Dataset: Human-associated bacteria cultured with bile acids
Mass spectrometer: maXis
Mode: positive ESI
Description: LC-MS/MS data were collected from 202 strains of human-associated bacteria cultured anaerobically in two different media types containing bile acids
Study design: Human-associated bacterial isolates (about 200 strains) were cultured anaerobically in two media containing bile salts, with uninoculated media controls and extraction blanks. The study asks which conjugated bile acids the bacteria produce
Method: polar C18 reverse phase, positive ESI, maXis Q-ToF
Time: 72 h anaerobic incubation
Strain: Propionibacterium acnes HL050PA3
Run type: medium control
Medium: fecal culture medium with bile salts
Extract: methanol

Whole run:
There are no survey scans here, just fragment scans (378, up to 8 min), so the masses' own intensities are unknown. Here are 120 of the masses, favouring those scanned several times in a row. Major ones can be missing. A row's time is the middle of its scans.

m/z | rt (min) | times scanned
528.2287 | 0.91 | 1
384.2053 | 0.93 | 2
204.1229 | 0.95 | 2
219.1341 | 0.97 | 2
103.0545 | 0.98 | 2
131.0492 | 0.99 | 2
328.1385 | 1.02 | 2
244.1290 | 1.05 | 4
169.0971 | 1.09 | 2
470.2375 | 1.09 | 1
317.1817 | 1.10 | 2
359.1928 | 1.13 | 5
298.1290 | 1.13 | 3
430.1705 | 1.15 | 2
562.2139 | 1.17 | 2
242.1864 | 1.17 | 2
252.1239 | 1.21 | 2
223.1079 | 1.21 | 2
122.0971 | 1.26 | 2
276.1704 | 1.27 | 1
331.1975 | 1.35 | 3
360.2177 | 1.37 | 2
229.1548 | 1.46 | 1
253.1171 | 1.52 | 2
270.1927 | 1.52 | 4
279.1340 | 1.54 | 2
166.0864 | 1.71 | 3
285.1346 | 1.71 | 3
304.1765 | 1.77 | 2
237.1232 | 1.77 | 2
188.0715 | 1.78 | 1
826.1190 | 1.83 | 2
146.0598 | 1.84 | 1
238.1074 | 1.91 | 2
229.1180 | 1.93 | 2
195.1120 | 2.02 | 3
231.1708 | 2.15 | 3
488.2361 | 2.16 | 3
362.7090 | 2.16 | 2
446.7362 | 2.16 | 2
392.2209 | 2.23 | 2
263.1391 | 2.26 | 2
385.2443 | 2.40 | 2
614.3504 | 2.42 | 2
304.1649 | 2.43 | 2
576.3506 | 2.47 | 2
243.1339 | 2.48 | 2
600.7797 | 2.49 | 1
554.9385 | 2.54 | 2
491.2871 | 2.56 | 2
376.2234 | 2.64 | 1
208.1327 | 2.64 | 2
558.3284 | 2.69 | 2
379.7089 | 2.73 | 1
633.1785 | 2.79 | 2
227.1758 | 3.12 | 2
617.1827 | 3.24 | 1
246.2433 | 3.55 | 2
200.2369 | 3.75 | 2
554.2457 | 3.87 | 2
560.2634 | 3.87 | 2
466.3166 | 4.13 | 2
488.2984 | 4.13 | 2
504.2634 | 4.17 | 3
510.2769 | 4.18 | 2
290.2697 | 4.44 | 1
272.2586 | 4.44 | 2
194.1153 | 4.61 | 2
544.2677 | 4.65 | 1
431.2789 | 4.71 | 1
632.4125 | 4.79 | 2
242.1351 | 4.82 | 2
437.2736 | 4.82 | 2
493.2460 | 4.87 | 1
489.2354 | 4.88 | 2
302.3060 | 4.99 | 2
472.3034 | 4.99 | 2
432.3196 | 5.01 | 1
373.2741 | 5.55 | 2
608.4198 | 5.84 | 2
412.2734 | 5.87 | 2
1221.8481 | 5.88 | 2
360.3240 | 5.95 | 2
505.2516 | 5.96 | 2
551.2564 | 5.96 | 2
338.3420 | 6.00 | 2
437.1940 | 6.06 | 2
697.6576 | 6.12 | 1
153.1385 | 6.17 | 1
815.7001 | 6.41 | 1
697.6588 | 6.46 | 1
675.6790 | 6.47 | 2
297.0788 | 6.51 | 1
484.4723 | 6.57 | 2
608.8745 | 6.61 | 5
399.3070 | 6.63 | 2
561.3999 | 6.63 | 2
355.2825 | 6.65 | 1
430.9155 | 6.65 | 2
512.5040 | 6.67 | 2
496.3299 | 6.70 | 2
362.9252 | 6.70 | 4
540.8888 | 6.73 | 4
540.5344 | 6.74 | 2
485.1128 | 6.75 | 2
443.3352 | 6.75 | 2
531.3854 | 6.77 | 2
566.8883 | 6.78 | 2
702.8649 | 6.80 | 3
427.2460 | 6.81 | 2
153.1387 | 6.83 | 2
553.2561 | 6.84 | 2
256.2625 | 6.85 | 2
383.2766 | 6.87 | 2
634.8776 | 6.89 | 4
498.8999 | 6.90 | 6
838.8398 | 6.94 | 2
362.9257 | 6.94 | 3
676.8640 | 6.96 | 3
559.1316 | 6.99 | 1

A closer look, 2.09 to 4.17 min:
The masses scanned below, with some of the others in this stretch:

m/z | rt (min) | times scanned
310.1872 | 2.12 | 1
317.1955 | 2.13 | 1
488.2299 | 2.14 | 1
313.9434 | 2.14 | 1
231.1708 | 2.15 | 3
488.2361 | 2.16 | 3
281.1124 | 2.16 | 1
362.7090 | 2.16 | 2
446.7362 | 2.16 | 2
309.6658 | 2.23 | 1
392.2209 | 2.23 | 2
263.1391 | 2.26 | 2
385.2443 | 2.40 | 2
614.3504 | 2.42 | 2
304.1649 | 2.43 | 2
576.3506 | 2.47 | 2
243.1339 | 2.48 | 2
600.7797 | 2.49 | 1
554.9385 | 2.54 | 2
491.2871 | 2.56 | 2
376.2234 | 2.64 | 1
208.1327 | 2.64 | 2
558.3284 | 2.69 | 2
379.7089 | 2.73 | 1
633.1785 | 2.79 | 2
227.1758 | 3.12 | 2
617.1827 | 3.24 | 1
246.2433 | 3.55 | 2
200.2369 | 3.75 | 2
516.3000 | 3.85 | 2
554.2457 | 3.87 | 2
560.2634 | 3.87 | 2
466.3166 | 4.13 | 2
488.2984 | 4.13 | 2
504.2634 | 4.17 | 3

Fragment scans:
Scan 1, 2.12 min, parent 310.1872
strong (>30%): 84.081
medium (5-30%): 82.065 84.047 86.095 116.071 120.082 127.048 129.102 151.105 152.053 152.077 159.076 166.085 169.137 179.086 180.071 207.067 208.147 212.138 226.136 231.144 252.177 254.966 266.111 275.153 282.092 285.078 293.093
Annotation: By mass alone: 159.076 C6H11N2O3+, 116.071 C5H10NO2+, 86.095 C5H12N+, 84.081 C5H10N+, 82.065 C5H8N+. Commonly read as 86.095 (leucine or isoleucine immonium), 84.081 (lysine or pipecolate immonium), though other structures fit. Tentative formulas, best first: C14H24N5O3+, score 0.16.

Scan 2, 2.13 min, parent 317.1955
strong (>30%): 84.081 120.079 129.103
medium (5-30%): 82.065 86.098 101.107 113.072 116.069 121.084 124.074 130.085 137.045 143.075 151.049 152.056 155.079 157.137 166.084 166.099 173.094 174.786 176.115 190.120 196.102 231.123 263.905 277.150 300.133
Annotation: By mass alone: 113.072 C5H9N2O+, 101.107 C5H13N2+, 84.081 C5H10N+, 82.065 C5H8N+. Commonly read as 84.081 (lysine or pipecolate immonium), though other structures fit.

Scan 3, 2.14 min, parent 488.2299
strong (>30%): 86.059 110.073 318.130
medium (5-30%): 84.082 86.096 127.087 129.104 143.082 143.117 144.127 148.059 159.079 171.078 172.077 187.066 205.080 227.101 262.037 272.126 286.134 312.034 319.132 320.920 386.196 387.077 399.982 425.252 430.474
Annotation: Tentative composition C24H34N5O4S+. This scan alone may not settle the call. Confidence 0.63.
Ranked candidates for C24H33N5O4S [M+H]+: Cc1ncsc1-c1ccc(CNC(=O)C2CC(O)CN2C(=O)C(NC(=O)CN)C(C)(C)C)cc1, p=0.26; none of these, p=0.74
Peak formulas, by exact mass: 84.082 = C5H10N+; 86.096 = C5H12N+; 127.087 = C6H11N2O+; 143.082 = C6H11N2O2+; 159.079 = C9H9N3+•; 172.077 = C11H10NO+; 205.080 = C11H13N2S+; 272.126 = C14H16N4O2+•; 286.134 = C11H20N5O2S+; 318.130 = C21H20NS+

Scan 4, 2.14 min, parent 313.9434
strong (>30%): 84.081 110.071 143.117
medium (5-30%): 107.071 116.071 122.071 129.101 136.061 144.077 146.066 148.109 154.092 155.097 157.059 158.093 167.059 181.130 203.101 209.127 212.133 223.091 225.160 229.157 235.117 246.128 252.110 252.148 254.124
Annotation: By mass alone: 110.071 C5H8N3+, 107.071 C4H11O3+, 84.081 C5H10N+. Commonly read as 110.071 (histidine immonium), 84.081 (lysine or pipecolate immonium), though other structures fit.

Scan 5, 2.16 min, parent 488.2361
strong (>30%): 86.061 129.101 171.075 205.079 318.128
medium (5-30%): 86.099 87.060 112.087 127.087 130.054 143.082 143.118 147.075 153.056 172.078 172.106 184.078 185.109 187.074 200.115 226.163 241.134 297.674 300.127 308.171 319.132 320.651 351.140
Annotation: Tentative composition C20H34N5O9+. Confidence 0.80.
Ranked candidates for C20H33N5O9 [M+H]+: CC(C)CC(NC(=O)CN)C(=O)N1CC(O)CC1C(=O)NCC(=O)NC(CCC(=O)O)C(=O)O, p=0.38; CC(C)CC(NC(=O)CNC(=O)C1CCCN1C(=O)C(N)CC(=O)O)C(=O)NC(CO)C(=O)O, p=0.04; CC(C)CC(NC(=O)C(N)CC(=O)O)C(=O)N1CC(O)CC1C(=O)NCC(=O)NC(C)C(=O)O (in silico), p=0.03; none of these, p=0.55
Peak formulas, by exact mass: 86.061 = C4H8NO+; 112.087 = C5H10N3+; 127.087 = C6H11N2O+; 143.082 = C6H11N2O2+; 143.118 = C7H15N2O+; 171.075 = C7H11N2O3+; 187.074 = C10H9N3O+•; 200.115 = C7H14N5O2+; 241.134 = C15H17N2O+; 308.171 = C14H22N5O3+; 318.128 = C12H20N3O7+; 351.140 = C13H23N2O9+

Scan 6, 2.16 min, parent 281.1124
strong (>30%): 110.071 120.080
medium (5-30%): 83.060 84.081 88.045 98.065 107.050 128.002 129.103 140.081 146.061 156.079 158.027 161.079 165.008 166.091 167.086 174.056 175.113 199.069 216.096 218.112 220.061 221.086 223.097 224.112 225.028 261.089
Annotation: Tentatively Asp-Phe, NC(CC(=O)O)C(=O)NC(Cc1ccccc1)C(=O)O or a related isomer (C13H16N2O5, [M+H]+). Confidence 0.54. Class: Carboxylic acids and derivatives. This scan alone may not settle the call.
Peak formulas, by exact mass: 83.060 = C4H7N2+; 84.081 = C5H10N+; 107.050 = C7H7O+; 120.080 = C8H10N+; 129.103 = C6H13N2O+; 174.056 = C10H8NO2+; 220.061 = C11H10NO4+; 223.097 = C12H15O4+

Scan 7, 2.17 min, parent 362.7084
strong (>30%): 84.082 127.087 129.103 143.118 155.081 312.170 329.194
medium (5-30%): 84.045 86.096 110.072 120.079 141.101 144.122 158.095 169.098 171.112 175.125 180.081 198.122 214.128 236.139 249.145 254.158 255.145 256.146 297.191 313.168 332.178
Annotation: By mass alone: 86.096 C5H12N+, 84.045 C4H6NO+. Commonly read as 86.096 (leucine or isoleucine immonium), 84.045 (glutamate or glutamine fragment), though other structures fit.

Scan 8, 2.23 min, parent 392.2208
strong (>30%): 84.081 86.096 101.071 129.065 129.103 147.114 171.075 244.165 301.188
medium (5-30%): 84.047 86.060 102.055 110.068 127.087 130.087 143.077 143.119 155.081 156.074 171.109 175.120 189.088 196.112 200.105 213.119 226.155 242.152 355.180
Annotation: By mass alone: 129.103 C6H13N2O+, 129.065 C5H9N2O2+, 102.055 C4H8NO2+, 101.071 C4H9N2O+, 86.096 C5H12N+, 86.060 C4H8NO+, 84.081 C5H10N+. Commonly read as 86.096 (leucine or isoleucine immonium), 84.081 (lysine or pipecolate immonium), though other structures fit. Tentative formulas, best first: C17H34N3O5S+, score 0.11.

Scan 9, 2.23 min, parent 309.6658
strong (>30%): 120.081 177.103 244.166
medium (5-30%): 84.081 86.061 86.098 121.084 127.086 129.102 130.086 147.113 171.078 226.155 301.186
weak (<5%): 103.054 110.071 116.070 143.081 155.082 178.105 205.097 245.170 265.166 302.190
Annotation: By mass alone: 86.061 C4H8NO+, 84.081 C5H10N+.

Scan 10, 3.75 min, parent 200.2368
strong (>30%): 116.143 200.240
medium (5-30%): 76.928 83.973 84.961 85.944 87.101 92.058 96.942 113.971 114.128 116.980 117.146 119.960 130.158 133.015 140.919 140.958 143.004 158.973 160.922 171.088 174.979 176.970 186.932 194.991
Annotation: By mass alone: 116.143 C7H18N+, 114.128 C7H16N+.

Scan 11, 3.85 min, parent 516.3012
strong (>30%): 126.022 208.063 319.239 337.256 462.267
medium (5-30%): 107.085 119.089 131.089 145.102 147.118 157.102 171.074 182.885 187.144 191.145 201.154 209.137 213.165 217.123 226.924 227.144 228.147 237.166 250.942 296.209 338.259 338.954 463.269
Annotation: Likely Taurocholic acid, CC(CCC(=O)NCCS(=O)(=O)O)C1CCC2C3C(O)CC4CC(O)CCC4(C)C3CC(O)C12C or a close isomer (C26H45NO7S, [M+H]+). Confidence 0.72. Class: Steroids and steroid derivatives.
Peak formulas, by exact mass: 107.085 = C8H11+; 119.089 = C6H15S+; 126.022 = C2H8NO3S+; 131.089 = C7H15S+; 157.102 = C12H13+; 208.063 = C7H14NO4S+; 209.137 = C9H21O5+; 217.123 = C14H17O2+; 227.144 = C16H19O+; 237.166 = C15H25S+; 337.256 = C21H37OS+; 462.267 = C26H40NO4S+

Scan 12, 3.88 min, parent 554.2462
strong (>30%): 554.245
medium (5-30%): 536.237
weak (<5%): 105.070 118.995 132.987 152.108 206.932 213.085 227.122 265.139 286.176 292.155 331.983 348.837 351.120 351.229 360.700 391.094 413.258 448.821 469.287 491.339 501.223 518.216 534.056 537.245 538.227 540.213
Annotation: Mass differences fit H2O to 536.237. By mass alone: 105.070 C8H9+.

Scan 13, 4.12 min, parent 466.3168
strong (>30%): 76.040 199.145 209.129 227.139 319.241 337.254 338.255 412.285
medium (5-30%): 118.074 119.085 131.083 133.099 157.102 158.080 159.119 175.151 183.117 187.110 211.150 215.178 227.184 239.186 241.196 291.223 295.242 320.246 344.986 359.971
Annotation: The ion is C26H44NO6+.

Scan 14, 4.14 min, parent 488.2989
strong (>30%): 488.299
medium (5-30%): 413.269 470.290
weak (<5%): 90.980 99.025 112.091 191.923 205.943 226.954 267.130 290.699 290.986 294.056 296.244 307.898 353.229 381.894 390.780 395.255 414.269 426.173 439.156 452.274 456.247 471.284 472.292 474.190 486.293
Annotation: Likely glycocholic acid, CC(CCC(=O)NCC(=O)O)C1CCC2C3C(O)CC4CC(O)CCC4(C)C3CC(O)C12C or a close isomer (C26H43NO6, [M+Na]+). Confidence 0.75. Class: Steroids and steroid derivatives.
Peak formulas, by exact mass: 353.229 = C18H34NaO5+; 395.255 = C24H36NaO3+; 413.269 = C26H37O4+; 470.290 = C26H41NNaO5+

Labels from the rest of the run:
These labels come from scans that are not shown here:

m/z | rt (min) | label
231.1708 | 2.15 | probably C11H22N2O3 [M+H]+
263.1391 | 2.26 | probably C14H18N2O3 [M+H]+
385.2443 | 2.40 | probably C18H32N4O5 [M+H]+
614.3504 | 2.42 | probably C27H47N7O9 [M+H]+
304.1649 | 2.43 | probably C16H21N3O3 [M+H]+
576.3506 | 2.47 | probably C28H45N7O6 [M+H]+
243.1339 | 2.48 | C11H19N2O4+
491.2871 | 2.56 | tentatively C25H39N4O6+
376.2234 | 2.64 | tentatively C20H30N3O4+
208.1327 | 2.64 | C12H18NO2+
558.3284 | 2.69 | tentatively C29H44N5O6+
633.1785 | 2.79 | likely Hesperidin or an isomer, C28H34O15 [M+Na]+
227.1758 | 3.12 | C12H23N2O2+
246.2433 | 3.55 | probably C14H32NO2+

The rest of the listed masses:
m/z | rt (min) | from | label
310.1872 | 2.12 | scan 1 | no label
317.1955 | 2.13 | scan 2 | no label
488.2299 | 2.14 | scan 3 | tentatively C24H34N5O4S+
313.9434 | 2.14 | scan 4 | no label
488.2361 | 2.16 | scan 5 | tentatively C20H34N5O9+
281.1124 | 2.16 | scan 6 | tentatively Asp-Phe or an isomer, C13H16N2O5 [M+H]+
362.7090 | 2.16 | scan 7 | no label
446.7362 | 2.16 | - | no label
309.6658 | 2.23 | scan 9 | no label
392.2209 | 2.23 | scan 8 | no label
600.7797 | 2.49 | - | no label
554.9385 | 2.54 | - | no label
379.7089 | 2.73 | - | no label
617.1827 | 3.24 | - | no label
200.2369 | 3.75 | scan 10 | no label
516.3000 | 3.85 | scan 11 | likely Taurocholic acid or an isomer, C26H45NO7S [M+H]+
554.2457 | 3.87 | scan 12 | no label
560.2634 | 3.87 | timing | probably [M+2Na-H]+ of the molecule that gives 516.3000 (likely Taurocholic acid or an isomer)
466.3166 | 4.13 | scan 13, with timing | probably [M+H]+ of the molecule that gives 488.2984 (likely glycocholic acid or an isomer)
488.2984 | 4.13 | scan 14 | likely glycocholic acid or an isomer, C26H43NO6 [M+Na]+
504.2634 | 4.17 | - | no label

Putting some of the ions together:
- At 3.85 min, 2 masses probably come from one molecule, likely Taurocholic acid or an isomer (C26H45NO7S): 516.3000 [M+H]+ and 560.2634 [M+2Na-H]+.
- At 4.13 min, 2 masses probably come from one molecule, likely glycocholic acid or an isomer (C26H43NO6): 488.2984 [M+Na]+ and 466.3166 [M+H]+.